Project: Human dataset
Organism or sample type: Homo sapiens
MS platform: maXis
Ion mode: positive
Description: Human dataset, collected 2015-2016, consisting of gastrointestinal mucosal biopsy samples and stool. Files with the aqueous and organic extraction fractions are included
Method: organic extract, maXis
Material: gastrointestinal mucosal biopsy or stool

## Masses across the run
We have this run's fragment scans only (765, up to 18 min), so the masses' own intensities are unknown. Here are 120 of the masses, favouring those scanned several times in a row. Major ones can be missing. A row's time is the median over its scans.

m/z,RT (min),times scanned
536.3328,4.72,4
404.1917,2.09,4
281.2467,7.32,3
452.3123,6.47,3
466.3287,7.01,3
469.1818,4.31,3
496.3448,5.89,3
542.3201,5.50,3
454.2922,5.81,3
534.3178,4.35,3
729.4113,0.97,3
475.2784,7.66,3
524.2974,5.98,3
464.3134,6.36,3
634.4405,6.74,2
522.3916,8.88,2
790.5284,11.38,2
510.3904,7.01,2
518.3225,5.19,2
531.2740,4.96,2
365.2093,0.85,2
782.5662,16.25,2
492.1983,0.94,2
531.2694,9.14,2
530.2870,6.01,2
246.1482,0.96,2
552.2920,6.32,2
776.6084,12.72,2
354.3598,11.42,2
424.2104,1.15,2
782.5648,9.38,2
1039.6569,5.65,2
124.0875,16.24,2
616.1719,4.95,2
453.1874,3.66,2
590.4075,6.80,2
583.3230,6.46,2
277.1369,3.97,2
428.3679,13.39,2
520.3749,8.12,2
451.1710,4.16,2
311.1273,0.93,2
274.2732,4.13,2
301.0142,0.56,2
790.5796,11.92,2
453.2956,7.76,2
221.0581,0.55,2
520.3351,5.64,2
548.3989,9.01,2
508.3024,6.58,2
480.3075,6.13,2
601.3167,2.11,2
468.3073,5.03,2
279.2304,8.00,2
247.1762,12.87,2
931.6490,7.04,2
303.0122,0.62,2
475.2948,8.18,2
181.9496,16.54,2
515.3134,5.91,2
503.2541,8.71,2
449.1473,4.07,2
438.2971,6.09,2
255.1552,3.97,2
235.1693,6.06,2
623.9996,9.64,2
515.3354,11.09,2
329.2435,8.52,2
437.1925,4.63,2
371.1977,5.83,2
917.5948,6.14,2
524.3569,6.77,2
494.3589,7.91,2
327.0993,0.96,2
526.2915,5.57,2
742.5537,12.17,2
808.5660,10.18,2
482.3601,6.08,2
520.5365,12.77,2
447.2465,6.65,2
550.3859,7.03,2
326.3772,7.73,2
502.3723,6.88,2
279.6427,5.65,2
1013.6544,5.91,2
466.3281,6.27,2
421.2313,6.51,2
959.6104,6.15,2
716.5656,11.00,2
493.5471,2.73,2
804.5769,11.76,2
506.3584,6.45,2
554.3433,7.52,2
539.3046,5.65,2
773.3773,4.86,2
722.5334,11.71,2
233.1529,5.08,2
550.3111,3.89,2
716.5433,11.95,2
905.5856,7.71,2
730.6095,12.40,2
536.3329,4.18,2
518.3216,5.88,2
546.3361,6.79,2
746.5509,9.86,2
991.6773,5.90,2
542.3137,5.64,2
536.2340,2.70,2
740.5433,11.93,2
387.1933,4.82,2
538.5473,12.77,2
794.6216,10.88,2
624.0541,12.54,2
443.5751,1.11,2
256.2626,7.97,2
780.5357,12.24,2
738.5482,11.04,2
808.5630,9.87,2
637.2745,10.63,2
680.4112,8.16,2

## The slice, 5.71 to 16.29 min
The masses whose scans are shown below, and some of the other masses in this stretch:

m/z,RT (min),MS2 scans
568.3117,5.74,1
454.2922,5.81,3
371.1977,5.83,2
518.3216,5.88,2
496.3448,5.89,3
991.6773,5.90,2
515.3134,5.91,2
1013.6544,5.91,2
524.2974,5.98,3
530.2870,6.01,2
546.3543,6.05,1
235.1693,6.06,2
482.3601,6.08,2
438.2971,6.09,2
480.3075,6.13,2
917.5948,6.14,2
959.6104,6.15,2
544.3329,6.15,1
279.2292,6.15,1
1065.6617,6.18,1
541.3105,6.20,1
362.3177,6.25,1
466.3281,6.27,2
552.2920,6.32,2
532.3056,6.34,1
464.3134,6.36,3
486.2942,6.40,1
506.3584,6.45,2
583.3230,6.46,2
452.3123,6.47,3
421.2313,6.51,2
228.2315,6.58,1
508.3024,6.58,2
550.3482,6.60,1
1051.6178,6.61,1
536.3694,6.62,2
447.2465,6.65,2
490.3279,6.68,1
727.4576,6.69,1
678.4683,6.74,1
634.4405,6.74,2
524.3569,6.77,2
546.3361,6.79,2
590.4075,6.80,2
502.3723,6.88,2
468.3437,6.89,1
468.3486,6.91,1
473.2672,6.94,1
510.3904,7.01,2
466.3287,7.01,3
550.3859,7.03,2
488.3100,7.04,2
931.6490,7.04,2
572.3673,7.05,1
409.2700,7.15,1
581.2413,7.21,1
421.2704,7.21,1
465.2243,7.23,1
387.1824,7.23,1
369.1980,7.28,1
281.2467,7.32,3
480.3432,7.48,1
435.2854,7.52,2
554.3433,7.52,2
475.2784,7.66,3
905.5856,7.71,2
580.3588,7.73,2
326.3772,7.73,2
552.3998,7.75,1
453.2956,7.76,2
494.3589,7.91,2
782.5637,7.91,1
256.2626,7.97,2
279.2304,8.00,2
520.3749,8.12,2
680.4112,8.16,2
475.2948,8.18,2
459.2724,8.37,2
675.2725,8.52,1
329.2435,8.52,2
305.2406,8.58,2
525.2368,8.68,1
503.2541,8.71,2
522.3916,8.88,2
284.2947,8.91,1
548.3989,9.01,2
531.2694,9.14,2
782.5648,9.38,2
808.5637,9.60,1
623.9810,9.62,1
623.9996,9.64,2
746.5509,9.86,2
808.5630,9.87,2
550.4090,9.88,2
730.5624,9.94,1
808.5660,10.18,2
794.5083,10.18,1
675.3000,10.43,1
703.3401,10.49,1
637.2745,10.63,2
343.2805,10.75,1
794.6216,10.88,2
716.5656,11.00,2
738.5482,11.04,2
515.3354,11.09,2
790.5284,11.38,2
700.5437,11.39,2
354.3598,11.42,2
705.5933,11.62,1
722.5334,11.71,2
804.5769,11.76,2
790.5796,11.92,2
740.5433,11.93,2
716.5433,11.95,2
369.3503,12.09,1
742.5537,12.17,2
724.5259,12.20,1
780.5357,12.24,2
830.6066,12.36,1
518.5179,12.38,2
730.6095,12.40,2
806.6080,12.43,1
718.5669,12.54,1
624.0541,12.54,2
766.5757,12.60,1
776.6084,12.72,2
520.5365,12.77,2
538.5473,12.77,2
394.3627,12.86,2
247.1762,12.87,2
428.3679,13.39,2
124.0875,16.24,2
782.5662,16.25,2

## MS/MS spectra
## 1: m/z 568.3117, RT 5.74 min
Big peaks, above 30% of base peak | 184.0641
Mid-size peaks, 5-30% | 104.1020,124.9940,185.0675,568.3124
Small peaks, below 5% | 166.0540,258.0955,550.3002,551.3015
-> Candidate ion formulas, none certain: C26H50NO10S+, score 0.16. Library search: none.

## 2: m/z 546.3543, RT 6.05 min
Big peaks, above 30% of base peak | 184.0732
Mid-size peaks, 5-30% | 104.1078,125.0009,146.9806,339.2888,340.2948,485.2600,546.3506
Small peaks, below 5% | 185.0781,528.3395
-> Likely formula C28H52NO7P ([M+H]+, ion C28H53NO7P+). Confidence 0.95. Class: Glycerophospholipids.
Annotated peaks: 546.3506 precursor | 339.2888 C21H39O3+ | 184.0732 C5H15NO4P+ | 125.0009 C2H6O4P+ | 104.1078 C5H14NO+

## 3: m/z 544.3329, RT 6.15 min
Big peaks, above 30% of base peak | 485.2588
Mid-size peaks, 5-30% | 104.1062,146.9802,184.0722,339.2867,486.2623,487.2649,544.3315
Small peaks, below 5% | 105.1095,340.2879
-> The ion is C26H52NNaO7P+.

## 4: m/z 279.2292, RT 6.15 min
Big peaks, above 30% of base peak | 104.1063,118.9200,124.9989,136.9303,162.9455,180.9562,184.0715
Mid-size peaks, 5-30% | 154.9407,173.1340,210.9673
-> Small ions: 104.1063 C5H14NO+. Commonly read as 104.1063 (choline), though other structures fit. Formula: undetermined. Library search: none.

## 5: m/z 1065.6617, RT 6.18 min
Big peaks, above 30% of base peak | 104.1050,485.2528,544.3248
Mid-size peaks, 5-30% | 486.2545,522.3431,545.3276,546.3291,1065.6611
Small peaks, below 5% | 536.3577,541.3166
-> Formula: undetermined. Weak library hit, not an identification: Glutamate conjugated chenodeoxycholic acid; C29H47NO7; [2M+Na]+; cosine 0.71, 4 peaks.

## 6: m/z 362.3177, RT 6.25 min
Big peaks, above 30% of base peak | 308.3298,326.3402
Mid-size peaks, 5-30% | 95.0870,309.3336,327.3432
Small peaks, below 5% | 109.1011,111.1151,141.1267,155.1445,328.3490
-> Ion formula probably C21H45ClNO+. Confidence 0.59.
Annotated peaks: 326.3402 C21H44NO+ loss of HCl | 308.3298 C21H42N+

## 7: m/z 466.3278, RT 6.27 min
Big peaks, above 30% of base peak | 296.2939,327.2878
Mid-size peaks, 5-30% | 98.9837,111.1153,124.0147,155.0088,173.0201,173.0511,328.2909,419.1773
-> Likely formula C23H48NO6P ([M+H]+, ion C23H49NO6P+). Confidence 0.93. Class: Glycerophospholipids.
Annotated peaks: 327.2878 C20H39O3+ | 296.2939 C19H38NO+ | 173.0201 C3H10O6P+ | 124.0147 C2H7NO3P+ | 98.9837 H4O4P+

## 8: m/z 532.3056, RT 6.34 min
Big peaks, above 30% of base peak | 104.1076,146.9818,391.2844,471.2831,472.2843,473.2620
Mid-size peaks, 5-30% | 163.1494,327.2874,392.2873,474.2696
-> Ion formula probably C26H47NO8P+. This scan alone may not settle the call.

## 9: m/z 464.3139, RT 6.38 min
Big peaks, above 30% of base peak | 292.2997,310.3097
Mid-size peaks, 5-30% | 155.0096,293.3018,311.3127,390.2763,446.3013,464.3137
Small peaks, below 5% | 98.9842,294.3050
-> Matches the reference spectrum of LPE O-18:2: C23H46NO6P, ion [M+H]+. The chain is known only by its carbons and double bonds. Compound class: ether lysophosphatidylethanolamine.
Annotated peaks: 464.3137 precursor | 446.3013 C23H45NO5P+ loss of H2O | 390.2763 C20H41NO4P+ loss of C3H6O2 | 310.3097 C20H40NO+ | 292.2997 C20H38N+ | 155.0096 C3H8O5P+

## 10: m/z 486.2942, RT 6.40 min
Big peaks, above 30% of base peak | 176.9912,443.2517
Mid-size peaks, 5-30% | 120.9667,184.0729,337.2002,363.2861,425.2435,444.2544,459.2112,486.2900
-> Elutes with scan 9, and the two masses fit one molecule, C23H46NO6P, as [M+H]+ there and [M+Na]+ here. A weak lead: LPE O-18:2, C23H46NO6P, [M+Na]+. Confidence 0.60.
Annotated peaks: 486.2900 precursor | 443.2517 C21H41NaO6P+ loss of C2H5N | 425.2435 C21H39NaO5P+ loss of C2H7NO | 363.2861 C21H40NaO3+ | 176.9912 C3H7NaO5P+

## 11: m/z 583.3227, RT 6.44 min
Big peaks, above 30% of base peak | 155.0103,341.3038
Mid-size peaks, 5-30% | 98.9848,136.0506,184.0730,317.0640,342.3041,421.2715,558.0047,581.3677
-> A weak lead: LPI 18:0, C27H53O12P, [M+H-H2O]+. Confidence 0.66.
Annotated peaks: 421.2715 C21H42O6P+ | 341.3038 C21H41O3+ | 155.0103 C3H8O5P+ | 98.9848 H4O4P+

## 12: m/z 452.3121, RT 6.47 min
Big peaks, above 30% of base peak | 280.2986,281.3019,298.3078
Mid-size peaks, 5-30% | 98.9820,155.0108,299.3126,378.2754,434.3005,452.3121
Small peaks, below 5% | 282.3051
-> Probably LPE O-17:1, C22H46NO6P, as [M+H]+. Confidence 0.87.
Annotated peaks: 452.3121 precursor | 434.3005 C22H45NO5P+ loss of H2O | 378.2754 C19H41NO4P+ loss of C3H6O2 | 280.2986 C19H38N+ | 155.0108 C3H8O5P+

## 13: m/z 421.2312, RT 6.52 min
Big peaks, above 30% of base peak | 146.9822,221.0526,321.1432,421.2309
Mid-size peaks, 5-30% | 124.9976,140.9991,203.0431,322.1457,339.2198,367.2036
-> Tentatively Tri(butoxyethyl)phosphate, CCCCOCCOP(=O)(OCCOCCCC)OCCOCCCC (C18H39O7P, [M+Na]+). Confidence 0.58. Class: Organic phosphoric acids and derivatives.
Annotated peaks: 421.2309 precursor | 321.1432 C12H27NaO6P+ | 203.0431 C6H13NaO4P+ | 146.9822 C2H5NaO4P+
Possible structures for C18H39O7P [M+Na]+ (probability): Tri(butoxyethyl)phosphate, CCCCOCCOP(=O)(OCCOCCCC)OCCOCCCC: 0.64 | not listed: 0.36

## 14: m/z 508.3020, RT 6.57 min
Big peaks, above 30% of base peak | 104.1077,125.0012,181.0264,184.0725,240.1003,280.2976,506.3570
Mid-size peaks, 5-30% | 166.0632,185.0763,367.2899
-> Ion formula probably C24H47NO8P+. Confidence 0.80. Class: Glycerophospholipids.
Annotated peaks: 280.2976 C19H38N+ | 184.0725 C5H15NO4P+ | 181.0264 C5H10O5P+ | 166.0632 C5H13NO3P+ | 125.0012 C2H6O4P+ | 104.1077 C5H14NO+

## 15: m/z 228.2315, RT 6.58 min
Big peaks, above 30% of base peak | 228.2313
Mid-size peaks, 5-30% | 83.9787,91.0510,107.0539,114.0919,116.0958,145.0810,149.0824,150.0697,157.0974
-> Ion formula probably C14H30NO+.

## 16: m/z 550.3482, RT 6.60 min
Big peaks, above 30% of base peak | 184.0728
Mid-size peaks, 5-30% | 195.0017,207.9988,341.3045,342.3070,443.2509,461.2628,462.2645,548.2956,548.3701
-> Probably PC 19:1, C27H52NO8P, as [M+H]+. Confidence 0.71.
Annotated peaks: 461.2628 C23H42O7P+ loss of C4H11NO | 341.3045 C21H41O3+ | 207.9988 C5H7NO6P+ | 184.0728 C5H15NO4P+

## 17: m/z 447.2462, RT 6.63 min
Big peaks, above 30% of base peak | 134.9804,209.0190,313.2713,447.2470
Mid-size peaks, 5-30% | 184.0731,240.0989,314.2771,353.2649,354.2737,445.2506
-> Likely formula C20H41O7P ([M+Na]+, ion C20H41NaO7P+). This scan alone may not settle the call. Confidence 0.71.
Annotated peaks: 447.2470 precursor | 353.2649 C19H38NaO4+ loss of CH3O3P | 313.2713 C19H37O3+ | 209.0190 C4H11NaO6P+ | 134.9804 CH5NaO4P+
Possible structures for C20H41O7P [M+Na]+ (probability): CCCCCCCCCCCCCCCC(=O)OCC(O)COP(=O)(O)OC: 0.25 | not listed: 0.75

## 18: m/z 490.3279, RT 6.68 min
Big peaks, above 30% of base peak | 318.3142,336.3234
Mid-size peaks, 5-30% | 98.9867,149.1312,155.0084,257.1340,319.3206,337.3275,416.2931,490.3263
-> A weak lead: LPE O-20:3, C25H48NO6P, [M+H]+. Confidence 0.61.
Annotated peaks: 490.3263 precursor | 416.2931 C22H43NO4P+ loss of C3H6O2 | 336.3234 C22H42NO+ | 318.3142 C22H40N+ | 149.1312 C11H17+

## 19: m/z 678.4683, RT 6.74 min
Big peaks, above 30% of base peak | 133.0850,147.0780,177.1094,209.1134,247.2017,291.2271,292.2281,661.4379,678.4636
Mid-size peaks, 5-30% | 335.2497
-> Ion formula probably C35H69NO9P+. The call may need more than this one scan.

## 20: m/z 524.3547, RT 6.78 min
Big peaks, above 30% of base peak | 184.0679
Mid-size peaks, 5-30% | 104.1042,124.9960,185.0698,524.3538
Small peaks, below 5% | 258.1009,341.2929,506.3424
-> Ion formula probably C27H51NNaO7+. Another ion of the same compound would help confirm this. Much of the strong signal is not assigned to this ion.

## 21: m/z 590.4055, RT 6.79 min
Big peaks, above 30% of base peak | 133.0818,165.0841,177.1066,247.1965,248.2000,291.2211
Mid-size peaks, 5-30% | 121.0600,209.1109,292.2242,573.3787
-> Precursor loses NH3 to 573.3787. Formula: undetermined. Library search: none.

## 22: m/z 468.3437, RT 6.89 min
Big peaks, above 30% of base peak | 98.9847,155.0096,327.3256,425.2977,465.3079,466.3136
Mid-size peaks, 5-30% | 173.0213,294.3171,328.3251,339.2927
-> Ion formula probably C23H51NO6P+.

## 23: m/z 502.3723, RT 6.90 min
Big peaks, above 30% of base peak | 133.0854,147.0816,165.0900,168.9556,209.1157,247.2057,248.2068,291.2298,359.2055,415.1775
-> Ion formula probably C27H52NO7+.

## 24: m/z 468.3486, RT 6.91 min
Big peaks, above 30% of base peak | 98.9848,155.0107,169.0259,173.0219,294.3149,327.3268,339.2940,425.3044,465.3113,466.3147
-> Formula: undetermined. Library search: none.

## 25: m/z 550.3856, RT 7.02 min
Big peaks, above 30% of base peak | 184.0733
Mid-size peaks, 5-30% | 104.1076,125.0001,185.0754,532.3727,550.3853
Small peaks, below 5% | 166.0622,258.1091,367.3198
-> Lipid: LPC 20:1 (C28H56NO7P, [M+H]+).
Annotated peaks: 550.3853 precursor | 532.3727 C28H55NO6P+ loss of H2O | 184.0733 C5H15NO4P+ | 125.0001 C2H6O4P+ | 104.1076 C5H14NO+

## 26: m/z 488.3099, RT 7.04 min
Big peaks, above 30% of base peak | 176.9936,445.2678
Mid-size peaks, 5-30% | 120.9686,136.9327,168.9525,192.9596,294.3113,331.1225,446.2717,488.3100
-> A weak lead: LPE O-18:1, C23H48NO6P, [M+Na]+. Confidence 0.63.
Annotated peaks: 488.3100 precursor | 445.2678 C21H43NaO6P+ loss of C2H5N | 120.9686 C2H2O4P+

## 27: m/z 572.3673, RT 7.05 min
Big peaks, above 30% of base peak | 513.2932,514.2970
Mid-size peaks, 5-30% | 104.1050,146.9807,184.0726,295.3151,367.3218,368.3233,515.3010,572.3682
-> Comes out with scan 25, and the two masses fit one molecule, C28H56NO7P, as [M+H]+ there and [M+Na]+ here. A weak lead: LPC 20:1, C28H56NO7P, [M+Na]+. Confidence 0.59.
Annotated peaks: 572.3682 precursor | 513.2932 C25H47NaO7P+ loss of C3H9N | 367.3218 C23H43O3+ | 146.9807 C2H5NaO4P+

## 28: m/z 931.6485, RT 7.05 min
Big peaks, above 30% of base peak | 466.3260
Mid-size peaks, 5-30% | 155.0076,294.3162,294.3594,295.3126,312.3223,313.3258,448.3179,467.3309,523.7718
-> Elutes with scan 26, and together they fit one molecule, C23H48NO6P, as [M+Na]+ there and [2M+H]+ here. The ion is then C46H97N2O12P2+.
Annotated peaks: 295.3126 C19H39N2+ | 294.3162 C20H40N+ | 155.0076 C5H3N2O4+

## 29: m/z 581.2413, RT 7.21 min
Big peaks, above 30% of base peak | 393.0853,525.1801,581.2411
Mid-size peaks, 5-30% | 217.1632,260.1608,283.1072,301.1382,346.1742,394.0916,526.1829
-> Precursor loses C4H8 to 525.1801. Formula: undetermined. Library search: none.

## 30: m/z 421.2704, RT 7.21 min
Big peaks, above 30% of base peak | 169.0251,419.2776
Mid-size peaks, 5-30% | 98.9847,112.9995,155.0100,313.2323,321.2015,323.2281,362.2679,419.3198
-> Ion formula probably C21H42O6P+. Another ion of the same compound would help confirm this. Confidence 0.63.
Annotated peaks: 169.0251 C4H10O5P+ | 155.0100 C3H8O5P+ | 112.9995 CH6O4P+ | 98.9847 H4O4P+

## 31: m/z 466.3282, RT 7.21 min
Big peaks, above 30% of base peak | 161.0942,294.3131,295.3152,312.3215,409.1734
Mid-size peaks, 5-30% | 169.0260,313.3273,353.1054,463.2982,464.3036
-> Comes out with scan 26, and the two masses fit one molecule, C23H48NO6P, as [M+Na]+ there and [M+H]+ here. That would make the ion C23H49NO6P+.

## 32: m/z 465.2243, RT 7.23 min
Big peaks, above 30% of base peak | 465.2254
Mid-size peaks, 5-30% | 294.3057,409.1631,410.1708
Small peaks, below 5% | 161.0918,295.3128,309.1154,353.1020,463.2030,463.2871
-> Ion formula probably C26H34NaO6+.

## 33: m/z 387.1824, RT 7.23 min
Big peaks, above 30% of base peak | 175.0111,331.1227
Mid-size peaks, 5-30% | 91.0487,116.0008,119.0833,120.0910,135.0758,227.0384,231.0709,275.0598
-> Precursor loses C4H8 to 331.1227. Formula: undetermined. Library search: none.

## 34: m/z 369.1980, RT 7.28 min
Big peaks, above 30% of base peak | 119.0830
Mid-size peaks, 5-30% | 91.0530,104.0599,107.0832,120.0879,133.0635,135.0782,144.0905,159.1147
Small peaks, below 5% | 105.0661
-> Ion formula probably C22H26FN2O2+. This scan alone may not settle the call.

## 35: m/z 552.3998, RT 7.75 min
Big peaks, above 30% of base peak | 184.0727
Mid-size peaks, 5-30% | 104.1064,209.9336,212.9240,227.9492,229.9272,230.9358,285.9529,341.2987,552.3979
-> Level 3: LPC 20:0 | C28H58NO7P | [M+H]+.
Annotated peaks: 552.3979 precursor | 184.0727 C5H15NO4P+ | 104.1064 C5H14NO+

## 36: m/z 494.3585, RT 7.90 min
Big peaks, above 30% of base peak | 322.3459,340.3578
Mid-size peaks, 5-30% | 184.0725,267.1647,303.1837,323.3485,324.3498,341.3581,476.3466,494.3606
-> [M+H]+ of LPE O-20:1, C25H52NO6P. Confidence 0.92.
Annotated peaks: 494.3606 precursor | 476.3466 C25H51NO5P+ loss of H2O | 340.3578 C22H46NO+ | 322.3459 C22H44N+ | 184.0725 C5H15NO4P+

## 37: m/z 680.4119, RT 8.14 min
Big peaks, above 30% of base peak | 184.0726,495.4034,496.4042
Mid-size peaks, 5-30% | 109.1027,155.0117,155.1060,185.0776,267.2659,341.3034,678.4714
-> A weak lead: PS 27:1;O, C33H62NO11P, [M+H]+. Confidence 0.63.
Annotated peaks: 495.4034 C30H55O5+ | 341.3034 C21H41O3+ | 184.0726 C5H15NO4P+ | 155.1060 C9H15O2+

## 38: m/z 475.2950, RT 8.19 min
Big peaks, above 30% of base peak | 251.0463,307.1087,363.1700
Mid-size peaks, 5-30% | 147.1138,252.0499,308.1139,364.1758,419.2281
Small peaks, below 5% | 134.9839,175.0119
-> Likely formula C28H43O4P ([M+H]+, ion C28H44O4P+). Confidence 0.87. Class: Organic phosphoric acids and derivatives.
Annotated peaks: 363.1700 C20H28O4P+ | 307.1087 C16H20O4P+ | 251.0463 C12H12O4P+

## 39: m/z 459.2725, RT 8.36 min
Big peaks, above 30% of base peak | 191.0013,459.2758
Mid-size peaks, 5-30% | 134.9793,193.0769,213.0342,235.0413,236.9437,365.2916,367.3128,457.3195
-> Formula: undetermined. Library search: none.

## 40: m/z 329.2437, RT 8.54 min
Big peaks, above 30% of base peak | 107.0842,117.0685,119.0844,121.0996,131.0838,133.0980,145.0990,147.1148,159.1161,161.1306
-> Ion formula probably C20H34NaO2+. Confidence 0.66.
Annotated peaks: 159.1161 C12H15+

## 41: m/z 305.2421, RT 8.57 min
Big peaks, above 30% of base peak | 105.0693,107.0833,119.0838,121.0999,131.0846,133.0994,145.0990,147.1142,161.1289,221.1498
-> Formula: undetermined. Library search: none.

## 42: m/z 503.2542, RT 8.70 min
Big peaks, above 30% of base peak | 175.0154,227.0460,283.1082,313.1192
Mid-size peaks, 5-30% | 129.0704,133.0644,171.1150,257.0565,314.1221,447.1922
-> Ion formula probably C28H40O6P+. Confidence 0.52.
Annotated peaks: 447.1922 C24H32O6P+ loss of C4H8 | 313.1192 C15H22O5P+ | 283.1082 C14H20O4P+ | 257.0565 C11H14O5P+ | 227.0460 C10H12O4P+ | 175.0154 C6H8O4P+ | 133.0644 C9H9O+ | 129.0704 C10H9+

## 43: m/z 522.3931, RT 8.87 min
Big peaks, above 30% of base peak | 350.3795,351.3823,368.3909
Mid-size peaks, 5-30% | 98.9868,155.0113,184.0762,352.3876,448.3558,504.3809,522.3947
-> Probably LPE O-22:1, C27H56NO6P, as [M+H]+. This scan alone may not settle the call. Confidence 0.71.
Annotated peaks: 522.3947 precursor | 504.3809 C27H55NO5P+ loss of H2O | 448.3558 C24H51NO4P+ loss of C3H6O2 | 368.3909 C24H50NO+ | 350.3795 C24H48N+ | 155.0113 C3H8O5P+

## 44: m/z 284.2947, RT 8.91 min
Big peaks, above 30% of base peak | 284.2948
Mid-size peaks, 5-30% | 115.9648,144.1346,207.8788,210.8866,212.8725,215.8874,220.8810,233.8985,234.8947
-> Ion formula probably C18H38NO+.

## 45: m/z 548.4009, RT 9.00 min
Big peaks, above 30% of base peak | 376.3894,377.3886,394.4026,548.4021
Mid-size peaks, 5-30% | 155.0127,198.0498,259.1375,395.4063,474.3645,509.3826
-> Ion formula probably C29H59NO6P+. This scan alone may not settle the call.

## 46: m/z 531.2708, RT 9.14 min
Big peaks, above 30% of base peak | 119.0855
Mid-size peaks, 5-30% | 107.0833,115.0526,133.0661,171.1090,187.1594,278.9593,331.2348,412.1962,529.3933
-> Ion formula probably C24H45NaO9P+. Another ion of the same compound would help confirm this. Confidence 0.52.
Annotated peaks: 331.2348 C16H37NaO3P+ | 133.0661 C9H9O+ | 119.0855 C9H11+

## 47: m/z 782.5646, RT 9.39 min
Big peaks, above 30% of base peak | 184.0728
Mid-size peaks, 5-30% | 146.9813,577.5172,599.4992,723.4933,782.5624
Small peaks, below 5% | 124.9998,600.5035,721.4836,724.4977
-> The ion is C42H82NNaO8P+. Confidence 0.97. Class: Glycerophospholipids.
Annotated peaks: 782.5624 precursor | 723.4933 C39H73NaO8P+ loss of C3H9N | 146.9813 C2H5NaO4P+

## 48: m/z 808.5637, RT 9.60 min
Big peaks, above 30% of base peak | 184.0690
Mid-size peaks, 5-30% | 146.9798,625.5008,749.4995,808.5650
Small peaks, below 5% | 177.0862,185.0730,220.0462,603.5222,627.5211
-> Ion formula probably C42H83NO11P+. This scan alone may not settle the call.

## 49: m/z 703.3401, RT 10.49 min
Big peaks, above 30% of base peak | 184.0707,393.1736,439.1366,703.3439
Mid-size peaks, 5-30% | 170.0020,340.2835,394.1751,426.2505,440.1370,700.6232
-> Formula: undetermined. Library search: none.

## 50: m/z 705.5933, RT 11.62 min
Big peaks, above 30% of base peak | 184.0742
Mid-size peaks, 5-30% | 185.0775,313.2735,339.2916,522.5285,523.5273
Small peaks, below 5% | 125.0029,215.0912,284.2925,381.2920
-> Likely formula C39H81N2O6P ([M+H]+, ion C39H82N2O6P+). Confidence 0.76. Class: Sphingolipids.
Annotated peaks: 523.5273 C38H67+ | 313.2735 C19H37O3+

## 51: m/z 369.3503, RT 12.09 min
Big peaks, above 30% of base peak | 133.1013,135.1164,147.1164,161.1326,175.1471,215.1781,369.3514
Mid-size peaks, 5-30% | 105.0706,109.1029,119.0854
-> The ion is C27H45+. Confidence 1.00. Class: Steroids and steroid derivatives.
Annotated peaks: 369.3514 precursor | 215.1781 C16H23+ | 175.1471 C13H19+ | 161.1326 C12H17+ | 147.1164 C11H15+ | 135.1164 C10H15+ | 133.1013 C10H13+ | 119.0854 C9H11+ | 105.0706 C8H9+

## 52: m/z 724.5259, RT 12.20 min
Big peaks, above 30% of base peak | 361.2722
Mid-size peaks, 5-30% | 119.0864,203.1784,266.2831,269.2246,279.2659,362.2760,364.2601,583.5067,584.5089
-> [M+H]+ of PE O-36:5, C41H74NO7P. Confidence 0.96.
Annotated peaks: 583.5067 C39H67O3+ | 364.2601 C18H39NO4P+ | 361.2722 C23H37O3+ | 279.2659 C19H35O+ | 269.2246 C20H29+ | 266.2831 C18H36N+ | 203.1784 C15H23+ | 119.0864 C9H11+

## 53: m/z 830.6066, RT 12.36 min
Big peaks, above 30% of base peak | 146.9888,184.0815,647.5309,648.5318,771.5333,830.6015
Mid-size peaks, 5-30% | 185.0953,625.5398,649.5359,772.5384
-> Precursor loses C3H9N to 771.5333. Formula: undetermined. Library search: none.

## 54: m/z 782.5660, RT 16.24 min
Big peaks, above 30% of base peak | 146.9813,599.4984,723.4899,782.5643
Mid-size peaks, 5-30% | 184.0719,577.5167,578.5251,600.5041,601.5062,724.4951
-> Likely formula C42H82NO8P ([M+Na]+, ion C42H82NNaO8P+). Confidence 0.95. Class: Glycerophospholipids.
Annotated peaks: 782.5643 precursor | 723.4899 C39H73NaO8P+ loss of C3H9N | 146.9813 C2H5NaO4P+

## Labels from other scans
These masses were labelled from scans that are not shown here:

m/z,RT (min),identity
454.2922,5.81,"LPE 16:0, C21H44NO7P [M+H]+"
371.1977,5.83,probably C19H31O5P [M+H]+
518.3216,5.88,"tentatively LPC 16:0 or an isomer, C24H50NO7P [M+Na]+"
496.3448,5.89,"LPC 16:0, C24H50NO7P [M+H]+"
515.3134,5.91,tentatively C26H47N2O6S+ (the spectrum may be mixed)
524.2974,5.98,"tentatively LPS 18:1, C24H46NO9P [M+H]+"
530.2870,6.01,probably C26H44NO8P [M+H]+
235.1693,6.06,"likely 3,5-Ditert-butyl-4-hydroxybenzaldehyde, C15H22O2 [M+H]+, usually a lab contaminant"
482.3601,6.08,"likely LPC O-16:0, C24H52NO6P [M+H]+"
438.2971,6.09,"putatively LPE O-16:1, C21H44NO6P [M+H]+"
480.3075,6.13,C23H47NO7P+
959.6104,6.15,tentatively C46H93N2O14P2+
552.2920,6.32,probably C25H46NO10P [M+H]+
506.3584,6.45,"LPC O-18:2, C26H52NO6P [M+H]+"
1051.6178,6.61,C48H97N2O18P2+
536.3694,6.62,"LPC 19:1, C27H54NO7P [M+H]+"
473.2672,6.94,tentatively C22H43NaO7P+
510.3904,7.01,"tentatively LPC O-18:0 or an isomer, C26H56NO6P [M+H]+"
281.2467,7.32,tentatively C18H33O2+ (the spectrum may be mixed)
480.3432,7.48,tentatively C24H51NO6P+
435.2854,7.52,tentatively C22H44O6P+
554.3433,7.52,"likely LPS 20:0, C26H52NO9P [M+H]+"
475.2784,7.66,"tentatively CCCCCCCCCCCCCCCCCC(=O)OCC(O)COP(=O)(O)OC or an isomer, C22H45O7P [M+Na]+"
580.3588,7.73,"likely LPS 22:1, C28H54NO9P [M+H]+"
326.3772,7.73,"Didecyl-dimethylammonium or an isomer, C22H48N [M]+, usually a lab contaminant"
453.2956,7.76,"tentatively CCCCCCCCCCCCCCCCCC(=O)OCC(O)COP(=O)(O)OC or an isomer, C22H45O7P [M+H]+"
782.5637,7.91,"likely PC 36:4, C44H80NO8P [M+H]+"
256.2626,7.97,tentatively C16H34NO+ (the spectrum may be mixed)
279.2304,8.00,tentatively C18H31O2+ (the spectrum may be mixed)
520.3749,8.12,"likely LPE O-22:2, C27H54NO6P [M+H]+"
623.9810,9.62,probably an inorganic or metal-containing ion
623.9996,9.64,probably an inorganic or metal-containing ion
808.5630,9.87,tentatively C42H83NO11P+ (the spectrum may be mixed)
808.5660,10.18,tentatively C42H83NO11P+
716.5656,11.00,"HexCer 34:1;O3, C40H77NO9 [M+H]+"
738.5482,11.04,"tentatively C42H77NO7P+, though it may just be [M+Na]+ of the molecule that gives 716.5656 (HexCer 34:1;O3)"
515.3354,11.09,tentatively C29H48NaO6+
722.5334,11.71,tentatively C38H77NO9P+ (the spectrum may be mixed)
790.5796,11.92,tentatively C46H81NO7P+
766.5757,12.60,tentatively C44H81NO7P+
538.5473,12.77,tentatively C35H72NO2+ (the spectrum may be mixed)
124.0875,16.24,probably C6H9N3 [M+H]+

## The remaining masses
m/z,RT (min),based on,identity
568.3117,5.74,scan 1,not assigned
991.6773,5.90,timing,probably [2M+H]+ of the molecule that gives 496.3448 (LPC 16:0)
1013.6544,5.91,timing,probably [2M+Na]+ of the molecule that gives 518.3216 (tentatively LPC 16:0 or an isomer)
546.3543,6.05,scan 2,probably C28H52NO7P [M+H]+
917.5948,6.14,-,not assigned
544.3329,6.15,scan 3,probably C26H52NNaO7P+
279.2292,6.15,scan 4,not assigned
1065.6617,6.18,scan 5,not assigned
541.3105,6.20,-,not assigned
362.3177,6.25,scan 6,tentatively C21H45ClNO+
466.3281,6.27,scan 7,probably C23H48NO6P [M+H]+
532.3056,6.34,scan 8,tentatively C26H47NO8P+
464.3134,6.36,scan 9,"putatively LPE O-18:2, C23H46NO6P [M+H]+"
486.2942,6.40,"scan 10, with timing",probably [M+Na]+ of the molecule that gives 464.3134 (putatively LPE O-18:2)
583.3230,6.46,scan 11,"tentatively LPI 18:0, C27H53O12P [M+H-H2O]+"
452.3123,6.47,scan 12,"likely LPE O-17:1, C22H46NO6P [M+H]+"
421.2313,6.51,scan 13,"tentatively Tri(butoxyethyl)phosphate, C18H39O7P [M+Na]+, usually a lab contaminant"
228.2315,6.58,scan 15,tentatively C14H30NO+
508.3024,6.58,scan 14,tentatively C24H47NO8P+
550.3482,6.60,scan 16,"likely PC 19:1, C27H52NO8P [M+H]+"
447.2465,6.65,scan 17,probably C20H41O7P [M+Na]+
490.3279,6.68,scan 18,"tentatively LPE O-20:3, C25H48NO6P [M+H]+"
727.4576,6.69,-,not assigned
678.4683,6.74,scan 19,tentatively C35H69NO9P+
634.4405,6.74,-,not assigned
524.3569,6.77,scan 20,tentatively C27H51NNaO7+ (the spectrum may be mixed)
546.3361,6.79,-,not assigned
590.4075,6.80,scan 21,not assigned
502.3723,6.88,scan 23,tentatively C27H52NO7+
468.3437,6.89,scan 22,tentatively C23H51NO6P+
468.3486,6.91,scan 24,not assigned
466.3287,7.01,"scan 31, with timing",probably [M+H]+ of the molecule that gives 488.3100 (tentatively LPE O-18:1)
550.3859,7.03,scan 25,"LPC 20:1, C28H56NO7P [M+H]+"
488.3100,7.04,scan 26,"tentatively LPE O-18:1, C23H48NO6P [M+Na]+"
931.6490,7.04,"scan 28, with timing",probably [2M+H]+ of the molecule that gives 488.3100 (tentatively LPE O-18:1)
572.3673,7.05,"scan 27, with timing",probably [M+Na]+ of the molecule that gives 550.3859 (LPC 20:1)
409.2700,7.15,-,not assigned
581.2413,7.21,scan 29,not assigned
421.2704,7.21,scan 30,tentatively C21H42O6P+
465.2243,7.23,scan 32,tentatively C26H34NaO6+
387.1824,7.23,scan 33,not assigned
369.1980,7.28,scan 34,tentatively C22H26FN2O2+
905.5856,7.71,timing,probably [2M+H]+ of the molecule that gives 453.2956 (tentatively CCCCCCCCCCCCCCCCCC(=O)OCC(O)COP(=O)(O)OC or an isomer)
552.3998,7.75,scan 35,"LPC 20:0, C28H58NO7P [M+H]+"
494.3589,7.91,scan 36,"LPE O-20:1, C25H52NO6P [M+H]+"
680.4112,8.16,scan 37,"tentatively PS 27:1;O, C33H62NO11P [M+H]+"
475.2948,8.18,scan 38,probably C28H43O4P [M+H]+
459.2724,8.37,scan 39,not assigned
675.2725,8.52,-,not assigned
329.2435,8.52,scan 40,tentatively C20H34NaO2+
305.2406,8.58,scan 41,not assigned
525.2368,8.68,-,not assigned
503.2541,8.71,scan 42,tentatively C28H40O6P+
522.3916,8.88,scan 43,"likely LPE O-22:1, C27H56NO6P [M+H]+"
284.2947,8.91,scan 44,tentatively C18H38NO+
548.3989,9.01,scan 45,tentatively C29H59NO6P+
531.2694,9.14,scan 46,tentatively C24H45NaO9P+
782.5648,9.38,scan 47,C42H82NNaO8P+
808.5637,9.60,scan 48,tentatively C42H83NO11P+
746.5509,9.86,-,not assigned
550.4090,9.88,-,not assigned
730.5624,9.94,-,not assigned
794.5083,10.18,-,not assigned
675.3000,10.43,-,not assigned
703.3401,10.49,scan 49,not assigned
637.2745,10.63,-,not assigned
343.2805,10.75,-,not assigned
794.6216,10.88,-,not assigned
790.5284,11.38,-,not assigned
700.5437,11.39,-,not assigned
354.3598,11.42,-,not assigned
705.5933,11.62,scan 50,probably C39H81N2O6P [M+H]+
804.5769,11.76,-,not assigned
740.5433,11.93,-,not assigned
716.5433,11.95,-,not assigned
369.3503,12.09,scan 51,C27H45+
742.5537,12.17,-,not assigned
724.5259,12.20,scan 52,"PE O-36:5, C41H74NO7P [M+H]+"
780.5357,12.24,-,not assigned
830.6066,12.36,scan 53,not assigned
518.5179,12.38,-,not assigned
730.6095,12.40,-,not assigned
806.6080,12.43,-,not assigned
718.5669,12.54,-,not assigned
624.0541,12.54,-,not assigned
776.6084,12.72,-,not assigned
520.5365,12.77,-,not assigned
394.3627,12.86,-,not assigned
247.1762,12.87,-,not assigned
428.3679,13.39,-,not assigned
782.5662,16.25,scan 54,probably C42H82NO8P [M+Na]+

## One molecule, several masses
- At 5.88 min, 2 masses probably come from one molecule, tentatively LPC 16:0 or an isomer (C24H50NO7P): 518.3216 [M+Na]+ and 1013.6544 [2M+Na]+.
- At 5.89 min, 2 masses probably come from one molecule, LPC 16:0 (C24H50NO7P): 496.3448 [M+H]+ and 991.6773 [2M+H]+.
- At 6.36 min, 2 masses probably come from one molecule, putatively LPE O-18:2 (C23H46NO6P): 464.3134 [M+H]+ and 486.2942 [M+Na]+.
- At 7.03 min, 2 masses probably come from one molecule, LPC 20:1 (C28H56NO7P): 550.3859 [M+H]+ and 572.3673 [M+Na]+.
- At 7.04 min, 3 masses probably come from one molecule, tentatively LPE O-18:1 (C23H48NO6P): 488.3100 [M+Na]+, 466.3287 [M+H]+ and 931.6490 [2M+H]+.
- At 7.76 min, 2 masses probably come from one molecule, tentatively CCCCCCCCCCCCCCCCCC(=O)OCC(O)COP(=O)(O)OC or an isomer (C22H45O7P): 453.2956 [M+H]+ and 905.5856 [2M+H]+.